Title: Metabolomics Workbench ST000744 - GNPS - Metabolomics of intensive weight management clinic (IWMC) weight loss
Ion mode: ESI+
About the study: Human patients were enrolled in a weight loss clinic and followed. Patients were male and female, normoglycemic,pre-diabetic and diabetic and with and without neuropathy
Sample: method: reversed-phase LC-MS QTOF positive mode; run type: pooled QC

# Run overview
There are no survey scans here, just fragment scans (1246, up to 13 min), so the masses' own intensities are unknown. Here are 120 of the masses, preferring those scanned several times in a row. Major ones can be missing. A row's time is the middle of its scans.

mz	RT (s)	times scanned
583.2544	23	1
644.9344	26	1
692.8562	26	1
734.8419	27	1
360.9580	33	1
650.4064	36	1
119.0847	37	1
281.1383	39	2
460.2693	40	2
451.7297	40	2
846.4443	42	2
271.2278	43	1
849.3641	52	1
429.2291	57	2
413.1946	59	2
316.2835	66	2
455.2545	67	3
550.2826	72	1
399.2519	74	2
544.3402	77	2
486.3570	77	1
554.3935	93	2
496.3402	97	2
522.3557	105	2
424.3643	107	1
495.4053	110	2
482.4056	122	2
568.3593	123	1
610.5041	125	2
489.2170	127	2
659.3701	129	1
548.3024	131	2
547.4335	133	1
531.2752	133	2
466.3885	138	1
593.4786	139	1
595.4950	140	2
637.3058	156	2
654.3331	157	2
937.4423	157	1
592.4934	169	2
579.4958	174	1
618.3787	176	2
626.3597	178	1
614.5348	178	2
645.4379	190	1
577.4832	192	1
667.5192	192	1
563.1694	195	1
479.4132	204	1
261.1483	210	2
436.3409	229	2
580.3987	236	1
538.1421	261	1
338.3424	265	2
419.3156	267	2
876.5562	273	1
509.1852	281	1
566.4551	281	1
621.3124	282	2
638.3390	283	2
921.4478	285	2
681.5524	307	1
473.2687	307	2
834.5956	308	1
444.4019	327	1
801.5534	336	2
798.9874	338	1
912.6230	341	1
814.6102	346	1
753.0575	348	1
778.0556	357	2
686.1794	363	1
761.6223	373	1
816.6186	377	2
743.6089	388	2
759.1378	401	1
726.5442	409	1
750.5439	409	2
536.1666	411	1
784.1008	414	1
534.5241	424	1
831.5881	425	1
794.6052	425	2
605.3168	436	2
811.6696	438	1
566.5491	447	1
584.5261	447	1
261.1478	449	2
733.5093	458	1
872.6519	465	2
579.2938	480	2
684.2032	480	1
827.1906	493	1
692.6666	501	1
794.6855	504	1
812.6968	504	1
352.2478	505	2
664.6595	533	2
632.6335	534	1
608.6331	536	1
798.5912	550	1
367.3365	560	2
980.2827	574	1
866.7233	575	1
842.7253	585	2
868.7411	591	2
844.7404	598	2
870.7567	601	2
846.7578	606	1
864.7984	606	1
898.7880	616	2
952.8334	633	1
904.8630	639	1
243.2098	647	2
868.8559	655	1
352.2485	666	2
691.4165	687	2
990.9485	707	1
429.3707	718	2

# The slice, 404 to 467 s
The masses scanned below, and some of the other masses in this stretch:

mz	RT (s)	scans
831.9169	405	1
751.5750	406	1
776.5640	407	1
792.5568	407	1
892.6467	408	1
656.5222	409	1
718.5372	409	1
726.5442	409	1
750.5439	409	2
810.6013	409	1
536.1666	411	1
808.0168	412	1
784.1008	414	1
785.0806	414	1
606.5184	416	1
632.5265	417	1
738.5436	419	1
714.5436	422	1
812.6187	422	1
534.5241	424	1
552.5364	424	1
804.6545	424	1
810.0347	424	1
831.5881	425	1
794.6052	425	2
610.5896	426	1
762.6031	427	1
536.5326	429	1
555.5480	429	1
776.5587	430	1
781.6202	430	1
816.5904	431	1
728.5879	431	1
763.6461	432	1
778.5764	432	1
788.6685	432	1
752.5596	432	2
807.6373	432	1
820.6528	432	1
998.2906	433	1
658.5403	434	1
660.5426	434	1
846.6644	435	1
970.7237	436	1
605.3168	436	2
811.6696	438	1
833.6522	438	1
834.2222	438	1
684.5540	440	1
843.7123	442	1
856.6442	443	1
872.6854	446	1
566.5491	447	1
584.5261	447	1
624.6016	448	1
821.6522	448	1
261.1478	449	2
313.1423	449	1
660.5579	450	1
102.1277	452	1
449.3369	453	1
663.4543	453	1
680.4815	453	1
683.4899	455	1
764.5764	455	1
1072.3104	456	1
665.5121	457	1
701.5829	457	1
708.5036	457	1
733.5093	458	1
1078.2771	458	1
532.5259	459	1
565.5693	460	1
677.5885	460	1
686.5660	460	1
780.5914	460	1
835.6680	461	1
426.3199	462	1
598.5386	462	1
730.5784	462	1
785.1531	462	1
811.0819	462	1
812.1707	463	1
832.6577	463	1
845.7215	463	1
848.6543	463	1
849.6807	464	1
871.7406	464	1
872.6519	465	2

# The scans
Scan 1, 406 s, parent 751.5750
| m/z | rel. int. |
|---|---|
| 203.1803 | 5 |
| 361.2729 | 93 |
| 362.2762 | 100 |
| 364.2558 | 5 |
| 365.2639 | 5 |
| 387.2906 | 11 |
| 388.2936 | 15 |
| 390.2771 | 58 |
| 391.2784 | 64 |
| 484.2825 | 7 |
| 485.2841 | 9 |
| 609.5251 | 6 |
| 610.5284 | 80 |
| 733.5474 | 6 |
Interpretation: Ranked ion formulas (unconfirmed): C43H80N2O6P+ 0.11.

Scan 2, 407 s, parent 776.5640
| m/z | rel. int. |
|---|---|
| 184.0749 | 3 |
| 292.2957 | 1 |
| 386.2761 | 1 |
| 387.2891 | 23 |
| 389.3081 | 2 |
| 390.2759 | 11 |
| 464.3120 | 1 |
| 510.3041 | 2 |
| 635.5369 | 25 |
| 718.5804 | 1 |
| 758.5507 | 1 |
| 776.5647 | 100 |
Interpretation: Level 4: C45H79NO7P+.
Annotated peaks: 184.0749 = C12H10NO+; 387.2891 = C25H39O3+; 776.5647 = C45H79NO7P+ (precursor)

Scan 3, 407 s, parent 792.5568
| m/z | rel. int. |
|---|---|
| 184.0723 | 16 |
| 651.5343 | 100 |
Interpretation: Ion formula C45H79NO8P+; adduct and structure open. Class: Glycerophospholipids.
Annotated peaks: 184.0723 = C5H15NO4P+; 651.5343 = C43H71O4+ (loss of C2H8NO4P)

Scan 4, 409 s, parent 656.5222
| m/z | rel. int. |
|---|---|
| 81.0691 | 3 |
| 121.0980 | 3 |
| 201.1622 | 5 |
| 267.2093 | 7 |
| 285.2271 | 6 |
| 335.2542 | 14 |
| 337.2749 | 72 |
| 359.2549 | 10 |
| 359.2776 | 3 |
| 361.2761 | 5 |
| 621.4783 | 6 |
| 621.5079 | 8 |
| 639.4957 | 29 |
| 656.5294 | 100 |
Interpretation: Precursor loses NH3 to 639.4957. Ranked ion formulas (unconfirmed): C36H70N3O7+ 0.88. If right, neutral C36H66N2O7, [M+NH4]+. Assuming C36H70N3O7+: fragment formulas: 639.4957 C36H67N2O7+, 621.4783 C36H65N2O6+, 359.2549 C18H35N2O5+, 335.2542 C16H35N2O5+, 267.2093 C20H27+, 201.1622 C15H21+.

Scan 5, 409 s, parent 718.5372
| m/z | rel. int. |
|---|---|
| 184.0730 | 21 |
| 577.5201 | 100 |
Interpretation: Ion formula C39H77NO8P+; adduct and structure open. Class: Glycerophospholipids.
Annotated peaks: 184.0730 = C5H15NO4P+; 577.5201 = C37H69O4+ (loss of C2H8NO4P)

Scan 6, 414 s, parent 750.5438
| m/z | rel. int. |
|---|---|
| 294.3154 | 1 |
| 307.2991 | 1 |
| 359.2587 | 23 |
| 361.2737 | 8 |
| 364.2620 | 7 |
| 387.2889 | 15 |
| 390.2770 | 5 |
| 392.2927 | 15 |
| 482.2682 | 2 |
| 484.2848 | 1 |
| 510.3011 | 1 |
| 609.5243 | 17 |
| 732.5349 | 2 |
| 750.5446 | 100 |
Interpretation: Lipid PE O-38:6 (C43H76NO7P, [M+H]+); chains and positions are not fixed.
Annotated peaks: 294.3154 = C20H40N+; 307.2991 = C21H39O+; 359.2587 = C23H35O3+; 361.2737 = C23H37O3+; 387.2889 = C25H39O3+; 482.2682 = C25H41NO6P+; 609.5243 = C41H69O3+ (loss of C2H8NO4P); 732.5349 = C43H75NO6P+ (loss of H2O); 750.5446 = C43H77NO7P+ (precursor)

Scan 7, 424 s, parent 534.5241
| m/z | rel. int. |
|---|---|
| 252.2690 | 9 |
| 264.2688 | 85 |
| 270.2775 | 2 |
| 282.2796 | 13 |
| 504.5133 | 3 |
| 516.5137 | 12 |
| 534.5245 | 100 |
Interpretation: Ion formula C35H68NO2+; adduct and structure open. Class: Sphingolipids.
Annotated peaks: 252.2690 = C17H34N+; 264.2688 = C18H34N+; 282.2796 = C18H36NO+; 516.5137 = C35H66NO+ (loss of H2O); 534.5245 = C35H68NO2+ (precursor)

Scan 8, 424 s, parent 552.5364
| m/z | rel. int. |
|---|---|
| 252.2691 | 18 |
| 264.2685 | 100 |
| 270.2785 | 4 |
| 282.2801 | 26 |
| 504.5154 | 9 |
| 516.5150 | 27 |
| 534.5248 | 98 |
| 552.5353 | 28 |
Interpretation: [M+H]+ of Cer 18:1;O2/17:0, C35H69NO3 (rule-based lipid annotation).
Annotated peaks: 252.2691 = C17H34N+; 264.2685 = C18H34N+; 270.2785 = C17H36NO+; 504.5154 = C34H66NO+ (loss of CH4O2); 516.5150 = C35H66NO+ (loss of 2 H2O); 534.5248 = C35H68NO2+ (loss of H2O); 552.5353 = C35H70NO3+ (precursor)

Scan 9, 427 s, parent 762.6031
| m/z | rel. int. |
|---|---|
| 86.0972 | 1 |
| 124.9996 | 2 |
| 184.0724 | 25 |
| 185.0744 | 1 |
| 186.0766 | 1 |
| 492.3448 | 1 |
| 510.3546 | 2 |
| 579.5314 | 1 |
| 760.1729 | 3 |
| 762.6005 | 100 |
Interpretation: Level 3: PC 34:0 | C42H84NO8P | [M+H]+.
Annotated peaks: 124.9996 = C2H6O4P+; 184.0724 = C5H15NO4P+; 510.3546 = C25H53NO7P+; 762.6005 = C42H85NO8P+ (precursor)

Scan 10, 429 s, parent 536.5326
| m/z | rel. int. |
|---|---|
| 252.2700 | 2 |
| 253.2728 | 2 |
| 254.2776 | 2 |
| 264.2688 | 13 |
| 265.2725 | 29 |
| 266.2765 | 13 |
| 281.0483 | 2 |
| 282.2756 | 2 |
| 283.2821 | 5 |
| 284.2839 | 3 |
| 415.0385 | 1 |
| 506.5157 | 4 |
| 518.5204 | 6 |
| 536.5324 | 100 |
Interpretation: Tentative composition C35H68NO2+. The selected precursor is its M+2 isotope peak.

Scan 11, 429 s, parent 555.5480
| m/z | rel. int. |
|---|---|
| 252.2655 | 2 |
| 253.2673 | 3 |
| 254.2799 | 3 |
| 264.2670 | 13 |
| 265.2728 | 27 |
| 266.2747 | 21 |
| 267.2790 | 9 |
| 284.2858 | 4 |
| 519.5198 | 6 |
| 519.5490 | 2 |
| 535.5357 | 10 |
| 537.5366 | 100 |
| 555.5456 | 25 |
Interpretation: Precursor loses H2O to 537.5366. Ranked ion formulas (unconfirmed): C34H71N2O3+ 0.87. If right, neutral C34H70N2O3, [M+H]+. Assuming C34H71N2O3+: peaks explained: 537.5366 C34H69N2O2+, 264.2670 C18H34N+.

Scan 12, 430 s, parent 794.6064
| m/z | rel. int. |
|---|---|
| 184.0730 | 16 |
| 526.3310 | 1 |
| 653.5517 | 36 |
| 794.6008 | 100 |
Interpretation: Likely formula C46H84NO7P ([M+H]+, ion C46H85NO7P+). Class: Glycerophospholipids.
Annotated peaks: 184.0730 = C5H15NO4P+; 653.5517 = C43H73O4+; 794.6008 = C46H85NO7P+ (precursor)

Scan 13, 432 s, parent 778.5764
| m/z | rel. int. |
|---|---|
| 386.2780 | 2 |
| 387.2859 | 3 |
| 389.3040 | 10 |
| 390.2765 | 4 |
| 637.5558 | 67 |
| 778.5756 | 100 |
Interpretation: Ion formula C45H81NO7P+; adduct and structure open. Class: Glycerophospholipids.
Annotated peaks: 389.3040 = C25H41O3+; 637.5558 = C43H73O3+ (loss of C2H8NO4P); 778.5756 = C45H81NO7P+ (precursor)

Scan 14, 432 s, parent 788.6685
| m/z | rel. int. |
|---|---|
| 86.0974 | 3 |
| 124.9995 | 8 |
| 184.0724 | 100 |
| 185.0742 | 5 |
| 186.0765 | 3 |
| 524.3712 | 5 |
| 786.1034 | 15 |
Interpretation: Likely formula C44H87N2O6P ([M+NH4]+, ion C44H91N3O6P+). A better scan would help confirm this.
Annotated peaks: 124.9995 = C2H6O4P+; 184.0724 = C5H15NO4P+

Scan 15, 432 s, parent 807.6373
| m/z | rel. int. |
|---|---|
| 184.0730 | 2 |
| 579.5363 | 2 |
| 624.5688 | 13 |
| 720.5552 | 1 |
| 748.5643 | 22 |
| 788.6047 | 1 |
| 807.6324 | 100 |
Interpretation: Ion formula C45H89N2NaO6P+; adduct and structure open.

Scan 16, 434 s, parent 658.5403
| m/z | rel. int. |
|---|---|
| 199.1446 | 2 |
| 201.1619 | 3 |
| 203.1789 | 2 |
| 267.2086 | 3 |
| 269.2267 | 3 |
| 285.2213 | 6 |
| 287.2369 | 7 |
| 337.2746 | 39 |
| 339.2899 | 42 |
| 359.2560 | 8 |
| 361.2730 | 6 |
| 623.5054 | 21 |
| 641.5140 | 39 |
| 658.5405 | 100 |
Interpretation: DG 38:6, C41H68O5, [M+NH4]+; diacylglycerol by its class-specific fragments. Sum composition; the individual chains are not resolved.
Annotated peaks: 203.1789 = C15H23+; 267.2086 = C20H27+; 269.2267 = C20H29+; 285.2213 = C20H29O+; 287.2369 = C20H31O+; 337.2746 = C21H37O3+; 339.2899 = C21H39O3+; 359.2560 = C23H35O3+; 361.2730 = C23H37O3+; 623.5054 = C41H67O4+ (loss of H2O + NH3); 641.5140 = C41H69O5+ (loss of NH3); 658.5405 = C41H72NO5+ (precursor)

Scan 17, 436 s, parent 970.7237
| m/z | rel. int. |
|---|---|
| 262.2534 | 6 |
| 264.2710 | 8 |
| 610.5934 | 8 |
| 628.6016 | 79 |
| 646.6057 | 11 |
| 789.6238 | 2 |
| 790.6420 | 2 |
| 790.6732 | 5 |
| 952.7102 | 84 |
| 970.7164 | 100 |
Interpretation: Likely formula C54H99NO13 ([M+H]+, ion C54H100NO13+).
Annotated peaks: 262.2534 = C18H32N+; 610.5934 = C42H76NO+; 628.6016 = C42H78NO2+; 952.7102 = C54H98NO12+ (loss of H2O); 970.7164 = C54H100NO13+ (precursor)

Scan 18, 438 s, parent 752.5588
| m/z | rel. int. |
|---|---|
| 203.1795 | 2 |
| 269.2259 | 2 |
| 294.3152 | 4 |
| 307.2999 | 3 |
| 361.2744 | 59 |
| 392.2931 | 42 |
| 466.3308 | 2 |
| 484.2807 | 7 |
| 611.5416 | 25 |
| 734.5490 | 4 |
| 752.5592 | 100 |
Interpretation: Lipid PE O-38:5 (C43H78NO7P, [M+H]+); chains and positions are not fixed.
Annotated peaks: 203.1795 = C15H23+; 294.3152 = C20H40N+; 307.2999 = C21H39O+; 361.2744 = C23H37O3+; 484.2807 = C25H43NO6P+; 611.5416 = C41H71O3+ (loss of C2H8NO4P); 734.5490 = C43H77NO6P+ (loss of H2O); 752.5592 = C43H79NO7P+ (precursor)

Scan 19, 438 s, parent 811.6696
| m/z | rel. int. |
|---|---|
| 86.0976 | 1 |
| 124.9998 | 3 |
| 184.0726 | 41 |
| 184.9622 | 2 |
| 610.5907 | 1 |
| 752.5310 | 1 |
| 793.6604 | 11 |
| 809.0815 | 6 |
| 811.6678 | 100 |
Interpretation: SM 42:3;O2, C47H91N2O6P, [M+H]+; sphingomyelin by its class-specific fragments.
Annotated peaks: 124.9998 = C2H6O4P+; 184.0726 = C5H15NO4P+; 793.6604 = C47H90N2O5P+ (loss of H2O); 811.6678 = C47H92N2O6P+ (precursor)

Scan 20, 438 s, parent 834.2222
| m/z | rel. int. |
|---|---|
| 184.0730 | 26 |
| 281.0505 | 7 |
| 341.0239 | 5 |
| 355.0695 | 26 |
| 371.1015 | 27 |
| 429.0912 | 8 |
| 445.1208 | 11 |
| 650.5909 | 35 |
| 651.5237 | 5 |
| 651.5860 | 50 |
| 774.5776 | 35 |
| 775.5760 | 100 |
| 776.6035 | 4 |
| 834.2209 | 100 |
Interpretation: Likely siloxane background ion. A better scan would help confirm this.

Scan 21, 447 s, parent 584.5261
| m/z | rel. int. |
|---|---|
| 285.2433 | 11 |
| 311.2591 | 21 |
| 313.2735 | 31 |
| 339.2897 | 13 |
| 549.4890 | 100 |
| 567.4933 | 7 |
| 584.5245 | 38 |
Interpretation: Ion formula C35H70NO5+; adduct and structure open. Class: Glycerolipids.
Annotated peaks: 285.2433 = C17H33O3+; 311.2591 = C22H33N+•; 313.2735 = C19H37O3+; 339.2897 = C21H39O3+; 549.4890 = C35H65O4+ (loss of H2O + NH3); 567.4933 = C35H67O5+ (loss of NH3); 584.5245 = C35H70NO5+ (precursor)

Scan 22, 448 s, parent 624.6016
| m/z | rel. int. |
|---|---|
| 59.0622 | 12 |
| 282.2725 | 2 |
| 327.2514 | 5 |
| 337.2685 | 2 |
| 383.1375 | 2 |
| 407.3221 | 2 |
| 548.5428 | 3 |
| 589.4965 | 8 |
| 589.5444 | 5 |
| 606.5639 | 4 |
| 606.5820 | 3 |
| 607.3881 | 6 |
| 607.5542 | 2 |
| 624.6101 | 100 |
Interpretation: Likely inorganic or metal-containing ion. A better scan would help confirm this.

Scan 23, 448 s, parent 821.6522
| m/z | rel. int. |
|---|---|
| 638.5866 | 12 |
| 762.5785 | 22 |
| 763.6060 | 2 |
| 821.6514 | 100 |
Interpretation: Likely the lipid SM 41:2;O2 (C46H91N2O6P, [M+Na]+).
Annotated peaks: 762.5785 = C43H82NNaO6P+ (loss of C3H9N); 821.6514 = C46H91N2NaO6P+ (precursor)

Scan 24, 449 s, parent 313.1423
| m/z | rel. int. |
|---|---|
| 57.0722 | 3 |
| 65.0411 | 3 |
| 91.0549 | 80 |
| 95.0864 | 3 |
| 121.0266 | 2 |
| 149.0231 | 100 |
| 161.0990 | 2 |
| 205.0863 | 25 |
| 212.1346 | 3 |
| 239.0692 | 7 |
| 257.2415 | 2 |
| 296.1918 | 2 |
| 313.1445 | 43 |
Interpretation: Likely Benzyl butyl phthalate, CCCCOC(=O)c1ccccc1C(=O)OCc1ccccc1 or a close isomer (C19H20O4, [M+H]+). Class: Benzene and substituted derivatives.
Candidates for C19H20O4 [M+H]+, with the chance of each: Benzyl butyl phthalate, CCCCOC(=O)c1ccccc1C(=O)OCc1ccccc1 (45%); none of these (55%)
Annotated peaks: 91.0549 = C7H7+; 149.0231 = C8H5O3+ (loss of C11H16O); 205.0863 = C12H13O3+ (loss of C7H8O); 239.0692 = C15H11O3+ (loss of C4H10O); 313.1445 = C19H21O4+ (precursor)

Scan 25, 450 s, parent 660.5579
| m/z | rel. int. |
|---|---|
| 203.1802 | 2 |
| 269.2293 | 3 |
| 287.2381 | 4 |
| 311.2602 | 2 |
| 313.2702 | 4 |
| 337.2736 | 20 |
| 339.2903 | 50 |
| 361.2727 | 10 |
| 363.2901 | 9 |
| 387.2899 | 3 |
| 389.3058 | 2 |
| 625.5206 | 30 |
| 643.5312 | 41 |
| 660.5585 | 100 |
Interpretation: Level 3: DG 38:5 | C41H70O5 | [M+NH4]+.
Annotated peaks: 337.2736 = C21H37O3+; 339.2903 = C21H39O3+; 361.2727 = C23H37O3+; 363.2901 = C23H39O3+; 387.2899 = C25H39O3+; 625.5206 = C41H69O4+ (loss of H2O + NH3); 643.5312 = C41H71O5+ (loss of NH3); 660.5585 = C41H74NO5+ (precursor)

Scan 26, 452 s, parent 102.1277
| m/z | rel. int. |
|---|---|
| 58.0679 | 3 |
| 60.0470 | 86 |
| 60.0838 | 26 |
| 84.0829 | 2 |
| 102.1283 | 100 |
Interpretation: Tentative composition C6H16N+.

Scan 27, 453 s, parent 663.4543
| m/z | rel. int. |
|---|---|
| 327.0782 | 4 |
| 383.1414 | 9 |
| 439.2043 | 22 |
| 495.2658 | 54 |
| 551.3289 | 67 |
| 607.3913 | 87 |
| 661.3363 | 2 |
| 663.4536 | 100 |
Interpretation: [M+H]+ of Tris(2,4-di-tert-butylphenyl)phosphate (C42H63O4P); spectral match. c1cc(OP(=O)(Oc2ccc(C(C)(C)C)cc2C(C)(C)C)Oc2ccc(C(C)(C)C)cc2C(C)(C)C)c(C(C)(C)C)cc1C(C)(C)C.
Annotated peaks: 383.1414 = C22H24O4P+; 439.2043 = C26H32O4P+; 495.2658 = C30H40O4P+ (loss of C12H24); 551.3289 = C34H48O4P+ (loss of C8H16); 607.3913 = C38H56O4P+ (loss of C4H8); 663.4536 = C42H64O4P+ (precursor)

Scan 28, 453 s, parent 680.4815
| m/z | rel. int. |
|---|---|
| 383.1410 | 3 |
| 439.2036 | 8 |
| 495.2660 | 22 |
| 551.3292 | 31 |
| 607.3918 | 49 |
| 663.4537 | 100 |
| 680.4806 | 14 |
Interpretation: Comes out with scan 27, and together they fit one molecule, C42H63O4P, as [M+H]+ there and [M+NH4]+ here. Likely Tris(2,4-di-tert-butylphenyl)phosphate, CC(C)(C)c1ccc(OP(=O)(Oc2ccc(C(C)(C)C)cc2C(C)(C)C)Oc2ccc(C(C)(C)C)cc2C(C)(C)C)c(C(C)(C)C)c1 (C42H63O4P, [M+NH4]+). Class: Organic phosphoric acids and derivatives.
Candidates for C42H63O4P [M+NH4]+, with the chance of each: Tris(2,4-di-tert-butylphenyl)phosphate, CC(C)(C)c1ccc(OP(=O)(Oc2ccc(C(C)(C)C)cc2C(C)(C)C)Oc2ccc(C(C)(C)C)cc2C(C)(C)C)c(C(C)(C)C)c1 (73%); tris(3,5-ditert-butylphenyl) phosphate, CC(C)(C)c1cc(OP(=O)(Oc2cc(C(C)(C)C)cc(C(C)(C)C)c2)Oc2cc(C(C)(C)C)cc(C(C)(C)C)c2)cc(C(C)(C)C)c1 (4%); none of these (23%)
Annotated peaks: 439.2036 = C26H32O4P+; 495.2660 = C30H40O4P+ (loss of C12H27N); 551.3292 = C34H48O4P+ (loss of C8H19N); 607.3918 = C38H56O4P+ (loss of C4H11N); 663.4537 = C42H64O4P+ (loss of NH3); 680.4806 = C42H67NO4P+ (precursor)

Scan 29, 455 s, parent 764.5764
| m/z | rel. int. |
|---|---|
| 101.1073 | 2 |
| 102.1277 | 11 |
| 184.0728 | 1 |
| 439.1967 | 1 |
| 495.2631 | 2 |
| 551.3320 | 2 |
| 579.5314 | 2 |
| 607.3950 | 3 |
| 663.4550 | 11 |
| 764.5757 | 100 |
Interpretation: Small ions: 102.1277 C6H16N+, 101.1073 C5H13N2+.

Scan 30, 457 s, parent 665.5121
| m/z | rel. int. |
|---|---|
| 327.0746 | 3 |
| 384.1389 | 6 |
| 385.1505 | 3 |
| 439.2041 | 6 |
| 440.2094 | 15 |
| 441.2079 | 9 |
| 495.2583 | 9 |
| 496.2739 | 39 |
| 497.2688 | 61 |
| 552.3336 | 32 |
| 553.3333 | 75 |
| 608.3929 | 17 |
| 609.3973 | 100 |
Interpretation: Ion formula C41H70NaO5+; adduct and structure open. Another ion of the same compound would help confirm this.

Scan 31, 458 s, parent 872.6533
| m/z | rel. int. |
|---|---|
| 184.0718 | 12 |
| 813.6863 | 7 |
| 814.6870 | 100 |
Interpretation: Tentative composition C50H92NNaO7P+. Much of the strong signal is not assigned to this ion.

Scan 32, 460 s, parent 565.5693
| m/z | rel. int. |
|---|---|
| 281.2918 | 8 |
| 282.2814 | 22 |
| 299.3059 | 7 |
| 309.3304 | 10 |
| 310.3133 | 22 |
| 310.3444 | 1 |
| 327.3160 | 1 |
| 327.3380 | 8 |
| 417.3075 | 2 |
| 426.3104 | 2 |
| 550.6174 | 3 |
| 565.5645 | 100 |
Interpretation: Tentative composition C36H73N2O2+. The call may need more than this one scan.

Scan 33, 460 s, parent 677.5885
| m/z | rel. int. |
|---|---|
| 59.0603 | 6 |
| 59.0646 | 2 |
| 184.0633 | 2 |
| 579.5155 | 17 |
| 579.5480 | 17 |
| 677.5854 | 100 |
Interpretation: Likely inorganic or metal-containing ion.

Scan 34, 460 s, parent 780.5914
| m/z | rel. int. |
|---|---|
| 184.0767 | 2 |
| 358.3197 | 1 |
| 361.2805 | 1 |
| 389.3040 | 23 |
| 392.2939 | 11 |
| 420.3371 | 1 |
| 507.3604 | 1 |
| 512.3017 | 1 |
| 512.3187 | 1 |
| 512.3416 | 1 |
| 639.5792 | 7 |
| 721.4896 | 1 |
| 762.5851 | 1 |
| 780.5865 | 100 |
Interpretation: Ion formula C45H83NO7P+; adduct and structure open. Class: Glycerophospholipids.
Annotated peaks: 389.3040 = C25H41O3+; 392.2939 = C27H38NO+; 639.5792 = C40H80O3P+ (loss of C5H3NO4); 780.5865 = C45H83NO7P+ (precursor)

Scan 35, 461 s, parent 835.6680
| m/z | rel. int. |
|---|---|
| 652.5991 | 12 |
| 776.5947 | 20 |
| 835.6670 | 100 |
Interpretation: Lipid SM 42:2;O2 (C47H93N2O6P, [M+Na]+); chains and positions are not fixed.
Annotated peaks: 776.5947 = C44H84NNaO6P+ (loss of C3H9N); 835.6670 = C47H93N2NaO6P+ (precursor)

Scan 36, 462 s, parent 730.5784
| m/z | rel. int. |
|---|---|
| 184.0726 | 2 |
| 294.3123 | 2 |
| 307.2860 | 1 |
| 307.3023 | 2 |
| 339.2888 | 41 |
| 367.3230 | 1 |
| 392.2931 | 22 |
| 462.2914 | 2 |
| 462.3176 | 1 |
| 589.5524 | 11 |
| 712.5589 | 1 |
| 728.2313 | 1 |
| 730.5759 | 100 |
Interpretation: Tentatively the lipid PE O-36:2 (C41H80NO7P, [M+H]+).
Annotated peaks: 184.0726 = C5H15NO4P+; 339.2888 = C21H39O3+; 589.5524 = C39H73O3+ (loss of C2H8NO4P); 730.5759 = C41H81NO7P+ (precursor)

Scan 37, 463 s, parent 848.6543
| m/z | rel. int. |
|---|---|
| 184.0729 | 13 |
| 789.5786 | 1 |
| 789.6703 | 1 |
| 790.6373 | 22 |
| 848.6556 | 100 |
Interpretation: Tentative composition C50H91NO7P+. A better scan would help confirm this.

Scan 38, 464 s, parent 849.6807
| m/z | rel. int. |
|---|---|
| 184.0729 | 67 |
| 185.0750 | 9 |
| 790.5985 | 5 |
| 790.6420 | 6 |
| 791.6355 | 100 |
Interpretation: Tentatively the lipid SM 43:2;O2 (C48H95N2O6P, [M+Na]+). A better scan would help confirm this.
Annotated peaks: 791.6355 = C45H89N2NaO5P+ (loss of C3H6O)

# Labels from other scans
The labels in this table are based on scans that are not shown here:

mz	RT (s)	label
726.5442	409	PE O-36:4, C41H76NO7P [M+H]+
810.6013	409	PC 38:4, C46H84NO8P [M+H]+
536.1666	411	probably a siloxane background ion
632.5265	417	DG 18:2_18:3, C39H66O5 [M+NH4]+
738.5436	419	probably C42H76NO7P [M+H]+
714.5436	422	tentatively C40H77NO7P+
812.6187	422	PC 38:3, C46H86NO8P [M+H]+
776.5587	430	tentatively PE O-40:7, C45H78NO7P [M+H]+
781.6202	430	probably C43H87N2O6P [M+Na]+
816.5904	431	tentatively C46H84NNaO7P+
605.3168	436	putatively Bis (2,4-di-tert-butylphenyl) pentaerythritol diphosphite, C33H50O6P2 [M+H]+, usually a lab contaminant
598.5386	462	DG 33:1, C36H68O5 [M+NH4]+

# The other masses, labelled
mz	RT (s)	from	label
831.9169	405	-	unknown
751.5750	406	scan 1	unknown
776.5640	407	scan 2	C45H79NO7P+
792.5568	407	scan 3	C45H79NO8P+
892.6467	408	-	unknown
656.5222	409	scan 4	unknown
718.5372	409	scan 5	C39H77NO8P+
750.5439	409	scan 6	PE O-38:6, C43H76NO7P [M+H]+
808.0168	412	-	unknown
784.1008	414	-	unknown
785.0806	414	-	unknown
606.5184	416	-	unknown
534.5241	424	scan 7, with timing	probably [M+H-H2O]+ of the molecule that gives 552.5364 (Cer 18:1;O2/17:0)
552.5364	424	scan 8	Cer 18:1;O2/17:0, C35H69NO3 [M+H]+
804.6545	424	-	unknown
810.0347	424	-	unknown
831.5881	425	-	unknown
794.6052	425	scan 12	probably C46H84NO7P [M+H]+
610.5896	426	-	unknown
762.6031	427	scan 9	PC 34:0, C42H84NO8P [M+H]+
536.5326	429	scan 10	perhaps an isotope peak of C35H68NO2+
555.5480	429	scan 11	unknown
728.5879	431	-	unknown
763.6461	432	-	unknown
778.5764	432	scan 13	C45H81NO7P+
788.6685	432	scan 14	probably C44H87N2O6P [M+NH4]+
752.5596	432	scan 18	PE O-38:5, C43H78NO7P [M+H]+
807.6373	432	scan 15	probably C45H89N2NaO6P+
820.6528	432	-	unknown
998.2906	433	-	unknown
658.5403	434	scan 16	DG 38:6, C41H68O5 [M+NH4]+
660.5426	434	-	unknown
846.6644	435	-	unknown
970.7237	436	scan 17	probably C54H99NO13 [M+H]+
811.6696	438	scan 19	SM 42:3;O2, C47H91N2O6P [M+H]+
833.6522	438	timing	probably [M+Na]+ of the molecule that gives 811.6696 (SM 42:3;O2)
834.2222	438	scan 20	probably a siloxane background ion
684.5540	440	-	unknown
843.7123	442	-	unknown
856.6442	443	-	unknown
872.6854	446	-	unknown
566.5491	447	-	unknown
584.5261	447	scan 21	C35H70NO5+
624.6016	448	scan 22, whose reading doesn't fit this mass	unknown
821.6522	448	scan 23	likely SM 41:2;O2, C46H91N2O6P [M+Na]+
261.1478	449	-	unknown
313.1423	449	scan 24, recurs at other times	likely Benzyl butyl phthalate or an isomer, C19H20O4 [M+H]+, usually a lab contaminant (perhaps background, or a peak's tail)
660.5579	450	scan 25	DG 38:5, C41H70O5 [M+NH4]+
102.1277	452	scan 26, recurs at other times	tentatively C6H16N+ (perhaps background, or a peak's tail)
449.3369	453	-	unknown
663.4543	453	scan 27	putatively Tris(2,4-di-tert-butylphenyl)phosphate, C42H63O4P [M+H]+, usually a lab contaminant
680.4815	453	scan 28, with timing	probably [M+NH4]+ of the molecule that gives 663.4543 (putatively Tris(2,4-di-tert-butylphenyl)phosphate), usually a lab contaminant
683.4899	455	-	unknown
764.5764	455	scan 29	unknown
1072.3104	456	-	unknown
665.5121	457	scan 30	probably C41H70NaO5+
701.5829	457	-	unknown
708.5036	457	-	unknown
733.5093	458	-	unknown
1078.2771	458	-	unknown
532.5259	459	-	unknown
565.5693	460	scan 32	tentatively C36H73N2O2+
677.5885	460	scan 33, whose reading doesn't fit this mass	unknown
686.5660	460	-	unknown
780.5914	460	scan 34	C45H83NO7P+
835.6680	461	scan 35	SM 42:2;O2, C47H93N2O6P [M+Na]+
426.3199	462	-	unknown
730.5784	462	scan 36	tentatively PE O-36:2, C41H80NO7P [M+H]+
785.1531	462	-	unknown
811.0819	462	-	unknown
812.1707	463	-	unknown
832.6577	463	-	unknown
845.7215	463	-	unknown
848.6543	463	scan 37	tentatively C50H91NO7P+
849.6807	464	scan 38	tentatively SM 43:2;O2, C48H95N2O6P [M+Na]+
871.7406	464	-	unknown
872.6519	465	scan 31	tentatively C50H92NNaO7P+ (the spectrum may be mixed)

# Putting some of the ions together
- At 424 s, 2 masses probably come from one molecule, Cer 18:1;O2/17:0 (C35H69NO3): 552.5364 [M+H]+ and 534.5241 [M+H-H2O]+.
- At 438 s, 2 masses probably come from one molecule, SM 42:3;O2 (C47H91N2O6P): 811.6696 [M+H]+ and 833.6522 [M+Na]+.
- At 453 s, 2 masses probably come from one molecule, putatively Tris(2,4-di-tert-butylphenyl)phosphate (C42H63O4P), usually a lab contaminant: 663.4543 [M+H]+ and 680.4815 [M+NH4]+.